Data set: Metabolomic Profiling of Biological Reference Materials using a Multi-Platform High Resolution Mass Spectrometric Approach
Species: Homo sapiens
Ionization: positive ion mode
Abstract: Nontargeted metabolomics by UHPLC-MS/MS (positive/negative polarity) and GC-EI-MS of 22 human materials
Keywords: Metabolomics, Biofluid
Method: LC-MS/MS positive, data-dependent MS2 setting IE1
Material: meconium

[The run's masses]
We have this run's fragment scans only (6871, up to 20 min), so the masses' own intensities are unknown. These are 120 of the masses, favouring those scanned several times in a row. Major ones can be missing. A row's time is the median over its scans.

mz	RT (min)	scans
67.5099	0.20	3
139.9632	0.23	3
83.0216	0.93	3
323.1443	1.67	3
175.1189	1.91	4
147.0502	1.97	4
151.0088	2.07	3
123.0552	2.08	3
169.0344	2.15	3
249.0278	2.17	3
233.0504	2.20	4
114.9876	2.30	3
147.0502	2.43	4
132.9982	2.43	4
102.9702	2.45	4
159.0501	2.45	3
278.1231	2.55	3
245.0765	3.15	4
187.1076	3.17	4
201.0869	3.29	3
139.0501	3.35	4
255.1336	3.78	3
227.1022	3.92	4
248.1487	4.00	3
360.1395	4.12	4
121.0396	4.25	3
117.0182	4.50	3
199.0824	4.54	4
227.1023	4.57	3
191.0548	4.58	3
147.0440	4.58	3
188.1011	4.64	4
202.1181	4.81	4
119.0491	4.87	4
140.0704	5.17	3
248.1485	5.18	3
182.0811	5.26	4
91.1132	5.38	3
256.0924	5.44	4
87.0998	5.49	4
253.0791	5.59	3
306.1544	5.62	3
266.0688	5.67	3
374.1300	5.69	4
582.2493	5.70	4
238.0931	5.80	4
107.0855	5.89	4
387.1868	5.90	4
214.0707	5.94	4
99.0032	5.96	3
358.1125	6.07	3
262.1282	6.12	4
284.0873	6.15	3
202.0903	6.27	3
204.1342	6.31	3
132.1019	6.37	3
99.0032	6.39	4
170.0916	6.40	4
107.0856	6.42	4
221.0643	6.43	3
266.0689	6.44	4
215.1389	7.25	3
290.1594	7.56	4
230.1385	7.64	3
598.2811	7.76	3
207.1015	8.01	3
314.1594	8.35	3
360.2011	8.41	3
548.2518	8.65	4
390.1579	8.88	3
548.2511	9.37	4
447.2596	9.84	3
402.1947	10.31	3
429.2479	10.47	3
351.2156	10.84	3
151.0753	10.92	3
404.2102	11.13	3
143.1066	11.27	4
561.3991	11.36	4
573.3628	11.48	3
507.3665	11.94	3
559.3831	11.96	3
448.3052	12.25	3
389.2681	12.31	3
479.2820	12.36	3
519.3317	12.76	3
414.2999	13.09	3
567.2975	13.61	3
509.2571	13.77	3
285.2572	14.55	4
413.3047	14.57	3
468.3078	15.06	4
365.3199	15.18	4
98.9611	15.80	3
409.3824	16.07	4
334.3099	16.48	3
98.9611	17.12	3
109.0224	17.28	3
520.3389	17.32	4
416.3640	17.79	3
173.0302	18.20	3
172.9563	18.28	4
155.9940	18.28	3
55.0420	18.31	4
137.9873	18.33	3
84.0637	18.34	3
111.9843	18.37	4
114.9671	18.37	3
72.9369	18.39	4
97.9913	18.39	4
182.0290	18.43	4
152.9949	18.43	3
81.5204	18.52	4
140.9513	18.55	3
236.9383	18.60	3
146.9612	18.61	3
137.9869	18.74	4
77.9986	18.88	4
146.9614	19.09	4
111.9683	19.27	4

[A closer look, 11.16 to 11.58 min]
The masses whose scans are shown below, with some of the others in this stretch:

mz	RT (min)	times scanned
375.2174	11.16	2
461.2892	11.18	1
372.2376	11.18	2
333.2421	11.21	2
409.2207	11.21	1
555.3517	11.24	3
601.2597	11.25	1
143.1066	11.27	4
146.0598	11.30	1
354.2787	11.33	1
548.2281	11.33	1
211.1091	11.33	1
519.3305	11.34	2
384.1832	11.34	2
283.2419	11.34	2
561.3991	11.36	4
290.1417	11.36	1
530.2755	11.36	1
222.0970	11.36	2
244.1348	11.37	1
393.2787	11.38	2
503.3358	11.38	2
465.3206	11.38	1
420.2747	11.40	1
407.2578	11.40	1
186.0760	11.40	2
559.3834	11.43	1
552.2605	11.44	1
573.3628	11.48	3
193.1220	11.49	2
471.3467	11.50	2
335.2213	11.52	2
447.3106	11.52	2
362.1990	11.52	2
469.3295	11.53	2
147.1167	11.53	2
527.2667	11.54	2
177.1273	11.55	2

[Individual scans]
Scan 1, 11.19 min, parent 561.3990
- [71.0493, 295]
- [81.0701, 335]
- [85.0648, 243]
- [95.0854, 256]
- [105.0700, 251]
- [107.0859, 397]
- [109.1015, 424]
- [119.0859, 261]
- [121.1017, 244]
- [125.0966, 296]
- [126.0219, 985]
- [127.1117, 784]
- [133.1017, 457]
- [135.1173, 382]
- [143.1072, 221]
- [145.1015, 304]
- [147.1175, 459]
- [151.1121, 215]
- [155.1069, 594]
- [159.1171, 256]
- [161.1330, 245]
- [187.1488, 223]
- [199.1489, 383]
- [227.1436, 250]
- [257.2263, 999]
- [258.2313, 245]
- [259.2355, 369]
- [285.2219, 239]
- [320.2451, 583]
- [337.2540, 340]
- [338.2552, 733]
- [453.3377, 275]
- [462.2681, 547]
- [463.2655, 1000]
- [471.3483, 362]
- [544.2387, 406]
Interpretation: Fragments with one fitting formula: 161.1330 C12H17+, 159.1171 C12H15+, 155.1069 C9H15O2+, 151.1121 C10H15O+, 145.1015 C11H13+, 135.1173 C10H15+, 133.1017 C10H13+, 127.1117 C8H15O+, 125.0966 C8H13O+, 121.1017 C9H13+, 119.0859 C9H11+, 109.1015 C8H13+, 107.0859 C8H11+, 105.0700 C8H9+, 95.0854 C7H11+, 85.0648 C5H9O+, 81.0701 C6H9+, 71.0493 C4H7O+.

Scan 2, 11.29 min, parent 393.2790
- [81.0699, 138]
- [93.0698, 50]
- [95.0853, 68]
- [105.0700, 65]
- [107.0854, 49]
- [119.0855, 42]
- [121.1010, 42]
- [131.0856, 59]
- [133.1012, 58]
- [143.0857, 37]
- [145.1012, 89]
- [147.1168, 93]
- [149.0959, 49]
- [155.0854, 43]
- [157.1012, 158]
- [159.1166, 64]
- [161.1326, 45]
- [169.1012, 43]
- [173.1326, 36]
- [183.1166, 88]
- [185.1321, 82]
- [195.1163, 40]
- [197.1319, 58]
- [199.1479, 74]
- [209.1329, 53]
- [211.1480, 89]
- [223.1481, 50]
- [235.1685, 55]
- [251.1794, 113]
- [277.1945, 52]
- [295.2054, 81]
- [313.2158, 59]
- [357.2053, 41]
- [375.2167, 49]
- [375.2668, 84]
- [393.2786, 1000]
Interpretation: Composition C27H37O2+; not identified further. Confidence 0.97.
Annotated peaks:
  81.0699 C6H9+
  93.0698 C7H9+
  95.0853 C7H11+
  105.0700 C8H9+
  107.0854 C8H11+
  119.0855 C9H11+
  121.1010 C9H13+
  131.0856 C10H11+
  133.1012 C10H13+
  143.0857 C11H11+
  145.1012 C11H13+
  147.1168 C11H15+
  149.0959 C10H13O+
  155.0854 C12H11+
  157.1012 C12H13+
  159.1166 C12H15+
  161.1326 C12H17+
  169.1012 C13H13+
  173.1326 C13H17+
  183.1166 C14H15+
  185.1321 C14H17+
  195.1163 C15H15+ (loss of C12H22O2)
  197.1319 C15H17+ (loss of C12H20O2)
  199.1479 C15H19+ (loss of C12H18O2)
  209.1329 C16H17+ (loss of C11H20O2)
  211.1480 C16H19+ (loss of C11H18O2)
  223.1481 C17H19+ (loss of C10H18O2)
  235.1685 C15H23O2+ (loss of C12H14)
  251.1794 C19H23+ (loss of C8H14O2)
  277.1945 C21H25+ (loss of C6H12O2)
  295.2054 C21H27O+ (loss of C6H10O)
  313.2158 C21H29O2+ (loss of C6H8)
  375.2668 C27H35O+ (loss of H2O)
  393.2786 C27H37O2+ (precursor)

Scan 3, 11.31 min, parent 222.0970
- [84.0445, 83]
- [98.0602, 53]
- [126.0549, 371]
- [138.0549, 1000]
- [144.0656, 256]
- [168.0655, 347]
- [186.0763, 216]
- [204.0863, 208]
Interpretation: [M+H]+ of N-acetylglucosamine (C8H15NO6); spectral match. OCC1OC(O)C(N=C(C)O)C(O)C1O The isomer N-Acetyl-D-Mannosamine (CC(=O)NC(C=O)C(O)C(O)C(O)CO) fits about as well.
Annotated peaks:
  84.0445 C4H6NO+ (loss of C4H10O5)
  98.0602 C5H8NO+ (loss of C3H8O5)
  126.0549 C6H8NO2+
  138.0549 C7H8NO2+
  144.0656 C6H10NO3+ (loss of C2H6O3)
  168.0655 C8H10NO3+ (loss of 3 H2O)
  186.0763 C8H12NO4+ (loss of 2 H2O)
  204.0863 C8H14NO5+ (loss of H2O)

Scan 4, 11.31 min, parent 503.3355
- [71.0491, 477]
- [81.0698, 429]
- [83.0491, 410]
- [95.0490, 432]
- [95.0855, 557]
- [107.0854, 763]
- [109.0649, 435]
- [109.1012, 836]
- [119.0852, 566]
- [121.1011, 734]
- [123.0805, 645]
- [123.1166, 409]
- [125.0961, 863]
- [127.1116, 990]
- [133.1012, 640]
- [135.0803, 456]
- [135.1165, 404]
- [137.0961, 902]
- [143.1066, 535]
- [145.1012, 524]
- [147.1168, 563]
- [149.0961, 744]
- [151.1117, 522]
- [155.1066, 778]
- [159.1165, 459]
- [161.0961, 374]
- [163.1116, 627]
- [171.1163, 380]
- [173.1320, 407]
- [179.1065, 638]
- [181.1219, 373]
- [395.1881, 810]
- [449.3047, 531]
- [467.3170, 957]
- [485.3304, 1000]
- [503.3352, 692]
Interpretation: Composition C30H47O6+; not identified further. Confidence 0.97.
Annotated peaks:
  71.0491 C4H7O+
  81.0698 C6H9+
  83.0491 C5H7O+
  95.0490 C6H7O+
  95.0855 C7H11+
  107.0854 C8H11+
  109.0649 C7H9O+
  109.1012 C8H13+
  119.0852 C9H11+
  121.1011 C9H13+
  123.0805 C8H11O+
  123.1166 C9H15+
  125.0961 C8H13O+
  127.1116 C8H15O+
  133.1012 C10H13+
  135.0803 C9H11O+
  135.1165 C10H15+
  137.0961 C9H13O+
  143.1066 C8H15O2+
  145.1012 C11H13+
  147.1168 C11H15+
  149.0961 C10H13O+
  151.1117 C10H15O+
  155.1066 C9H15O2+
  159.1165 C12H15+
  161.0961 C11H13O+
  163.1116 C11H15O+
  171.1163 C13H15+
  173.1320 C13H17+
  179.1065 C11H15O2+
  181.1219 C11H17O2+
  449.3047 C30H41O3+ (loss of 3 H2O)
  467.3170 C30H43O4+ (loss of 2 H2O)
  503.3352 C30H47O6+ (precursor)

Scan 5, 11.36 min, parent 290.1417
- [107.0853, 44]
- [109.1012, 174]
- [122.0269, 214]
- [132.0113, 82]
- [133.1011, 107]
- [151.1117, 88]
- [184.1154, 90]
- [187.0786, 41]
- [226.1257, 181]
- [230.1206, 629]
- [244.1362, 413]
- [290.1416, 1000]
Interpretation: Ion formula probably C13H24NO4S+. Confidence 0.71.
Annotated peaks:
  107.0853 C8H11+ (loss of C5H13NO4S)
  109.1012 C8H13+ (loss of C5H11NO4S)
  122.0269 C3H8NO2S+ (loss of C10H16O2)
  132.0113 C4H6NO2S+ (loss of C9H18O2)
  133.1011 C10H13+
  151.1117 C10H15O+ (loss of C3H9NO3S)
  184.1154 C10H18NS+ (loss of C3H6O4)
  187.0786 C9H15O2S+ (loss of C4H9NO2)
  226.1257 C12H20NOS+ (loss of CH2O2 + H2O)
  230.1206 C11H20NO2S+ (loss of C2H4O2)
  244.1362 C12H22NO2S+ (loss of CH2O2)
  290.1416 C13H24NO4S+ (precursor)

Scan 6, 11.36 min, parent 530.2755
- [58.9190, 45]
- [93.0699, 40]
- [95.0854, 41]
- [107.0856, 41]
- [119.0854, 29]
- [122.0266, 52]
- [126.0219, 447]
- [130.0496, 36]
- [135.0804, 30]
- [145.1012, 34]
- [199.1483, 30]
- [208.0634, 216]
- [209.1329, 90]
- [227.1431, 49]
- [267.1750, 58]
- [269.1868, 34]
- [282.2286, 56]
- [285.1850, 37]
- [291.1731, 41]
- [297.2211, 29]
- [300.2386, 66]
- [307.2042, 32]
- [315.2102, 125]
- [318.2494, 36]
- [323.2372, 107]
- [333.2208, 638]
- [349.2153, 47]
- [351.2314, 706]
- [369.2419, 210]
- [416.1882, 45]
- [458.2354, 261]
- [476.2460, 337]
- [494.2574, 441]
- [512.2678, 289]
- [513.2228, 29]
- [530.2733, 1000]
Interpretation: Fragments with one fitting formula: 130.0496 C5H8NO3+, 107.0856 C8H11+, 95.0854 C7H11+, 93.0699 C7H9+. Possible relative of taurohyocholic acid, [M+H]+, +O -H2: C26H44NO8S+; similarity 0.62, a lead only.

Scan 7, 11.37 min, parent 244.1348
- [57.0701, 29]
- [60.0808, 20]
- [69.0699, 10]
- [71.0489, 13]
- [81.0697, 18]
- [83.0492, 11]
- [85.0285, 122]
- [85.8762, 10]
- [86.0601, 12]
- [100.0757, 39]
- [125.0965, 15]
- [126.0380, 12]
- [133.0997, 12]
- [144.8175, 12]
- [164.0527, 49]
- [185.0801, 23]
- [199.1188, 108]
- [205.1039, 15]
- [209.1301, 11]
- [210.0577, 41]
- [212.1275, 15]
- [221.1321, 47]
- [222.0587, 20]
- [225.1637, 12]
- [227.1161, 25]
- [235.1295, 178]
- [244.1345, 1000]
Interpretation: Fragments with one fitting formula: 125.0965 C8H13O+, 100.0757 C5H10NO+, 86.0601 C4H8NO+, 85.0285 C4H5O2+, 83.0492 C5H7O+, 81.0697 C6H9+, 71.0489 C4H7O+, 69.0699 C5H9+, 60.0808 C3H10N+, 57.0701 C4H9+. Possible markers: 85.0285 (the acylcarnitine marker).

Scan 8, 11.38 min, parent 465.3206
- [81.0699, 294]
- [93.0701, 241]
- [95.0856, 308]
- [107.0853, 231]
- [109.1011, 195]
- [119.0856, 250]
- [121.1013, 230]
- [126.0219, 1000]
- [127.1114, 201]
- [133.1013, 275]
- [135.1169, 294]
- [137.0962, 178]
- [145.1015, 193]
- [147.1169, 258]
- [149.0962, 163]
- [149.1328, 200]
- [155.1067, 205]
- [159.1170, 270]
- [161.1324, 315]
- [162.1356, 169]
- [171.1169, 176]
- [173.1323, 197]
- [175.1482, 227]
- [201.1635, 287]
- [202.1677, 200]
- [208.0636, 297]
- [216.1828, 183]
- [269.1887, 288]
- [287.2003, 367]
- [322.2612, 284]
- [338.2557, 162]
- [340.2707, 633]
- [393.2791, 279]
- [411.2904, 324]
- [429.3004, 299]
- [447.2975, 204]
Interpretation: Ion formula probably C27H45O6+. Confidence 0.86.
Annotated peaks:
  81.0699 C6H9+
  93.0701 C7H9+
  95.0856 C7H11+
  107.0853 C8H11+
  109.1011 C8H13+
  119.0856 C9H11+
  121.1013 C9H13+
  127.1114 C8H15O+
  133.1013 C10H13+
  135.1169 C10H15+
  137.0962 C9H13O+
  145.1015 C11H13+
  147.1169 C11H15+
  149.0962 C10H13O+
  149.1328 C11H17+
  155.1067 C9H15O2+
  159.1170 C12H15+
  161.1324 C12H17+
  171.1169 C13H15+
  173.1323 C13H17+
  175.1482 C13H19+
  201.1635 C15H21+
  287.2003 C19H27O2+ (loss of C8H18O4)
  393.2791 C27H37O2+
  411.2904 C27H39O3+ (loss of 3 H2O)
  429.3004 C27H41O4+ (loss of 2 H2O)
Ranked candidates for C27H44O6 [M+H]+:
  Ecdysone, CC(C(O)CCC(C)(C)O)C1CCC2(O)C3=CC(=O)C4CC(O)C(O)CC4(C)C3CCC12C (26%)
  not listed (74%)

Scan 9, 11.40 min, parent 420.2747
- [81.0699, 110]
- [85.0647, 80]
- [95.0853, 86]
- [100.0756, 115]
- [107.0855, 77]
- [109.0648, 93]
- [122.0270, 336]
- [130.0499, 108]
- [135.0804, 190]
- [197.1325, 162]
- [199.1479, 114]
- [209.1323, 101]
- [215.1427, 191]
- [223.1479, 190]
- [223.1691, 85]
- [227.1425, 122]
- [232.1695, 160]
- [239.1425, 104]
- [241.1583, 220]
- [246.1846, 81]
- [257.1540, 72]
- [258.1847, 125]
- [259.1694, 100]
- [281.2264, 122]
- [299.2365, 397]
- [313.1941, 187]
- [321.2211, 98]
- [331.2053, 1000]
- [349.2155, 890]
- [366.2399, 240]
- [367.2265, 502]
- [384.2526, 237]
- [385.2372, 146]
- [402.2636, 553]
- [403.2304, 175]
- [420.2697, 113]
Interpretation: Composition C24H38NO5+; not identified further. Confidence 0.99.
Annotated peaks:
  81.0699 C6H9+
  85.0647 C5H9O+
  95.0853 C7H11+
  100.0756 C5H10NO+
  107.0855 C8H11+
  109.0648 C7H9O+
  130.0499 C5H8NO3+
  135.0804 C9H11O+
  197.1325 C15H17+
  199.1479 C15H19+
  209.1323 C16H17+
  215.1427 C15H19O+
  223.1479 C17H19+
  223.1691 C14H23O2+ (loss of C10H15NO3)
  227.1425 C16H19O+ (loss of C8H19NO4)
  232.1695 C15H22NO+ (loss of C9H16O4)
  241.1583 C17H21O+ (loss of C7H17NO4)
  246.1846 C16H24NO+ (loss of C8H14O4)
  257.1540 C17H21O2+ (loss of C7H17NO3)
  258.1847 C17H24NO+ (loss of C7H14O4)
  259.1694 C17H23O2+ (loss of C7H15NO3)
  281.2264 C21H29+ (loss of C3H9NO5)
  299.2365 C21H31O+ (loss of C3H7NO4)
  321.2211 C23H29O+
  331.2053 C24H27O+
  349.2155 C24H29O2+
  366.2399 C21H34O5+•
  367.2265 C24H31O3+ (loss of 2 H2O + NH3)
  384.2526 C24H34NO3+ (loss of 2 H2O)
  385.2372 C24H33O4+ (loss of H2O + NH3)
  402.2636 C24H36NO4+ (loss of H2O)
  420.2697 C24H38NO5+ (precursor)

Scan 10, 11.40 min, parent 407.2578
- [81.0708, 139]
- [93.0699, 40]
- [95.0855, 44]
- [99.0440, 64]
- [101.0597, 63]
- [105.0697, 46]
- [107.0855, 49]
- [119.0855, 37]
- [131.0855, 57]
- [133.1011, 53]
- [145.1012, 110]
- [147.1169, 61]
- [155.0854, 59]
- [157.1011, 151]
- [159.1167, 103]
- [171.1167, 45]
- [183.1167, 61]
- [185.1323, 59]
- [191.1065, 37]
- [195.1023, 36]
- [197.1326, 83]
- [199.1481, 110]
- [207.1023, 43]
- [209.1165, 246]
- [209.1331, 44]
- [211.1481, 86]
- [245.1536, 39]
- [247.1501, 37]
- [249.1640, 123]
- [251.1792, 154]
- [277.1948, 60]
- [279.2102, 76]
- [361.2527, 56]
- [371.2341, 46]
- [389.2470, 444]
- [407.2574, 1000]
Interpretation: Ion formula probably C27H35O3+. Confidence 0.76.
Annotated peaks:
  81.0708 C6H9+
  93.0699 C7H9+
  95.0855 C7H11+
  99.0440 C5H7O2+
  101.0597 C5H9O2+
  105.0697 C8H9+
  107.0855 C8H11+
  119.0855 C9H11+
  131.0855 C10H11+
  133.1011 C10H13+
  145.1012 C11H13+
  147.1169 C11H15+
  155.0854 C12H11+
  157.1011 C12H13+
  159.1167 C12H15+
  171.1167 C13H15+
  183.1167 C14H15+
  185.1323 C14H17+
  191.1065 C12H15O2+
  195.1023 C11H15O3+
  197.1326 C15H17+
  199.1481 C15H19+
  207.1023 C12H15O3+
  209.1165 C12H17O3+ (loss of C15H18)
  209.1331 C16H17+ (loss of C11H18O3)
  211.1481 C16H19+ (loss of C11H16O3)
  245.1536 C16H21O2+ (loss of C11H14O)
  249.1640 C19H21+ (loss of C8H14O3)
  251.1792 C19H23+ (loss of C8H12O3)
  277.1948 C21H25+ (loss of C6H10O3)
  279.2102 C21H27+ (loss of C6H8O3)
  361.2527 C26H33O+ (loss of CH2O2)
  389.2470 C27H33O2+ (loss of H2O)
  407.2574 C27H35O3+ (precursor)

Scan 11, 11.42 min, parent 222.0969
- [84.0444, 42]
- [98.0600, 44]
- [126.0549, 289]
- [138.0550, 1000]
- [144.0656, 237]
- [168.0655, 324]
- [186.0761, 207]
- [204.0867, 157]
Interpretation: [M+H]+ of N-acetylglucosamine (C8H15NO6); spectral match. CC(O)=NC1C(O)OC(CO)C(O)C1O The isomer N-Acetyl-D-Mannosamine (CC(=O)NC(C=O)C(O)C(O)C(O)CO) fits about as well.
Annotated peaks:
  84.0444 C4H6NO+ (loss of C4H10O5)
  98.0600 C5H8NO+ (loss of C3H8O5)
  126.0549 C6H8NO2+
  138.0550 C7H8NO2+
  144.0656 C6H10NO3+ (loss of C2H6O3)
  168.0655 C8H10NO3+ (loss of 3 H2O)
  186.0761 C8H12NO4+ (loss of 2 H2O)
  204.0867 C8H14NO5+ (loss of H2O)

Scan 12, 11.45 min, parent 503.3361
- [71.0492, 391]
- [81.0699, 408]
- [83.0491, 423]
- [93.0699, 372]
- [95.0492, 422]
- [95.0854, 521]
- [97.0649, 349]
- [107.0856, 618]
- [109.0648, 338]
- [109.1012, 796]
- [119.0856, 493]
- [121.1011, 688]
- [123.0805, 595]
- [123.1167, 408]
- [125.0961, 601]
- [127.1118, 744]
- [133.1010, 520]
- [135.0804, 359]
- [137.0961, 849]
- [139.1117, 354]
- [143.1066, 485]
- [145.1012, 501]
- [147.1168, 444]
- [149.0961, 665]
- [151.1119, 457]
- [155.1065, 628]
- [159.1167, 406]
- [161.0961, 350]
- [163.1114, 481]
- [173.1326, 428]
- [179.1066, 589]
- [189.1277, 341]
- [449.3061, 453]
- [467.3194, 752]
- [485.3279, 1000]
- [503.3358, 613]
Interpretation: Composition C30H47O6+; not identified further. Confidence 0.99.
Annotated peaks:
  71.0492 C4H7O+
  81.0699 C6H9+
  83.0491 C5H7O+
  93.0699 C7H9+
  95.0492 C6H7O+
  95.0854 C7H11+
  97.0649 C6H9O+
  107.0856 C8H11+
  109.0648 C7H9O+
  109.1012 C8H13+
  119.0856 C9H11+
  121.1011 C9H13+
  123.0805 C8H11O+
  123.1167 C9H15+
  125.0961 C8H13O+
  127.1118 C8H15O+
  133.1010 C10H13+
  135.0804 C9H11O+
  137.0961 C9H13O+
  139.1117 C9H15O+
  143.1066 C8H15O2+
  145.1012 C11H13+
  147.1168 C11H15+
  149.0961 C10H13O+
  151.1119 C10H15O+
  155.1065 C9H15O2+
  159.1167 C12H15+
  161.0961 C11H13O+
  163.1114 C11H15O+
  173.1326 C13H17+
  179.1066 C11H15O2+
  189.1277 C13H17O+
  449.3061 C30H41O3+ (loss of 3 H2O)
  485.3279 C30H45O5+ (loss of H2O)
  503.3358 C30H47O6+ (precursor)

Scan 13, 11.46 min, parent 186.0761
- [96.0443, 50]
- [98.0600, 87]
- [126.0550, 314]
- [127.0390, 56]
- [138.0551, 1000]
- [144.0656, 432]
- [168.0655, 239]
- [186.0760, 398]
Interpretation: Composition C8H12NO4+; not identified further. May be an in-source fragment. Confidence 1.00.
Annotated peaks:
  96.0443 C5H6NO+ (loss of C3H6O3)
  98.0600 C5H8NO+ (loss of C3H4O3)
  126.0550 C6H8NO2+ (loss of C2H4O2)
  127.0390 C6H7O3+ (loss of C2H5NO)
  138.0551 C7H8NO2+ (loss of CH4O2)
  144.0656 C6H10NO3+ (loss of C2H2O)
  168.0655 C8H10NO3+ (loss of H2O)
  186.0760 C8H12NO4+ (precursor)

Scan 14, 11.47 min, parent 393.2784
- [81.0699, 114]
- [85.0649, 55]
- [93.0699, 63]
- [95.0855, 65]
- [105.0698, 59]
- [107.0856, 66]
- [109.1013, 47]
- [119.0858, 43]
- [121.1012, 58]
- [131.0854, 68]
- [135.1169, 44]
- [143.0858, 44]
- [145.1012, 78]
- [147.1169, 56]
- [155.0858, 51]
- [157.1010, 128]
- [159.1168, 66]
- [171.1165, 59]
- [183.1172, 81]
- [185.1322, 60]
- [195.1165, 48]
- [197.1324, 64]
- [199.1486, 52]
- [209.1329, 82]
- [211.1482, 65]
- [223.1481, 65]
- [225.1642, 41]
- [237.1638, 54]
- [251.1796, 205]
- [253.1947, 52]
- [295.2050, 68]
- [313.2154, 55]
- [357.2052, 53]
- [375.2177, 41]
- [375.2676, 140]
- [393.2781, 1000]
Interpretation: Composition C27H37O2+; not identified further. Confidence 0.97.
Annotated peaks:
  81.0699 C6H9+
  85.0649 C5H9O+
  93.0699 C7H9+
  95.0855 C7H11+
  105.0698 C8H9+
  107.0856 C8H11+
  109.1013 C8H13+
  119.0858 C9H11+
  121.1012 C9H13+
  131.0854 C10H11+
  135.1169 C10H15+
  143.0858 C11H11+
  145.1012 C11H13+
  147.1169 C11H15+
  155.0858 C12H11+
  157.1010 C12H13+
  159.1168 C12H15+
  171.1165 C13H15+
  183.1172 C14H15+
  185.1322 C14H17+
  195.1165 C15H15+ (loss of C12H22O2)
  197.1324 C15H17+ (loss of C12H20O2)
  199.1486 C15H19+ (loss of C12H18O2)
  209.1329 C16H17+ (loss of C11H20O2)
  211.1482 C16H19+ (loss of C11H18O2)
  223.1481 C17H19+ (loss of C10H18O2)
  225.1642 C17H21+ (loss of C10H16O2)
  237.1638 C18H21+ (loss of C9H16O2)
  251.1796 C19H23+ (loss of C8H14O2)
  253.1947 C19H25+ (loss of C8H12O2)
  295.2050 C21H27O+ (loss of C6H10O)
  313.2154 C21H29O2+ (loss of C6H8)
  375.2676 C27H35O+ (loss of H2O)
  393.2781 C27H37O2+ (precursor)

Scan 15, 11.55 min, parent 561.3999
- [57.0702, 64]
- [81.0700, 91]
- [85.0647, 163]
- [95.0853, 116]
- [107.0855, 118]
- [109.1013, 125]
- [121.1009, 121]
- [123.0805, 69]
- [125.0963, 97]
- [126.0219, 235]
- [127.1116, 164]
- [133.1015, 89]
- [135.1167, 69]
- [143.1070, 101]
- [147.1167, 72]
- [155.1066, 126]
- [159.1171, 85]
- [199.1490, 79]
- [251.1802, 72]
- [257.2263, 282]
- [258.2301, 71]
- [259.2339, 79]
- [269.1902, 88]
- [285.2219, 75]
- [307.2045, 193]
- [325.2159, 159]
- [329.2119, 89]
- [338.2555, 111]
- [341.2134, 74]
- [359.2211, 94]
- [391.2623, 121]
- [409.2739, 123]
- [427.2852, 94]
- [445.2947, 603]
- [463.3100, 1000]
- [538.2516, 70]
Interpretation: Fragments with one fitting formula: 159.1171 C12H15+, 155.1066 C9H15O2+, 147.1167 C11H15+, 143.1070 C8H15O2+, 135.1167 C10H15+, 133.1015 C10H13+, 127.1116 C8H15O+, 125.0963 C8H13O+, 123.0805 C8H11O+, 121.1009 C9H13+, 109.1013 C8H13+, 107.0855 C8H11+, 95.0853 C7H11+, 85.0647 C5H9O+, 81.0700 C6H9+, 57.0702 C4H9+.

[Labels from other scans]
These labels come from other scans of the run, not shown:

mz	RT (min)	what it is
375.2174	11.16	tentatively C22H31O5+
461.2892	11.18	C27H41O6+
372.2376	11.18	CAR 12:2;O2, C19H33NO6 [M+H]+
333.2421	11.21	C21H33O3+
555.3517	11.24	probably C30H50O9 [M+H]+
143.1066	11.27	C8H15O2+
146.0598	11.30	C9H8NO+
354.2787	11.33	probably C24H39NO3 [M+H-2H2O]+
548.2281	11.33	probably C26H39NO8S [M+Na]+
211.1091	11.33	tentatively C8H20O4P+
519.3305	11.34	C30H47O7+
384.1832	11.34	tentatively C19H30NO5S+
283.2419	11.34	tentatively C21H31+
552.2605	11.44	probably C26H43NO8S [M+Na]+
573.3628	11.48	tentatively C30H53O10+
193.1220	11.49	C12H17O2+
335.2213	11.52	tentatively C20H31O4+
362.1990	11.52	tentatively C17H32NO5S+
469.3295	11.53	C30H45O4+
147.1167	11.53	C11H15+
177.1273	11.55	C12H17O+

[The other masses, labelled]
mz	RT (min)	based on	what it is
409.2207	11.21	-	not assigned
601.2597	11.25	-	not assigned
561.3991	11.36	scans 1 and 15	not assigned
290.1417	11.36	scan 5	tentatively C13H24NO4S+
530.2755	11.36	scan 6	not assigned
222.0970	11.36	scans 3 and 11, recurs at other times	putatively N-acetylglucosamine or an isomer, C8H15NO6 [M+H]+ (perhaps background, or a peak's tail)
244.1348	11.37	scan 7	not assigned
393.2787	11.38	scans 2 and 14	C27H37O2+
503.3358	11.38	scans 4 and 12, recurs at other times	C30H47O6+ (perhaps background, or a peak's tail)
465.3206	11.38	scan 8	tentatively C27H45O6+
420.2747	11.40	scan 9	C24H38NO5+
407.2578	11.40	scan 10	tentatively C27H35O3+
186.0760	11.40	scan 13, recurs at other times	C8H12NO4+ (perhaps background, or a peak's tail)
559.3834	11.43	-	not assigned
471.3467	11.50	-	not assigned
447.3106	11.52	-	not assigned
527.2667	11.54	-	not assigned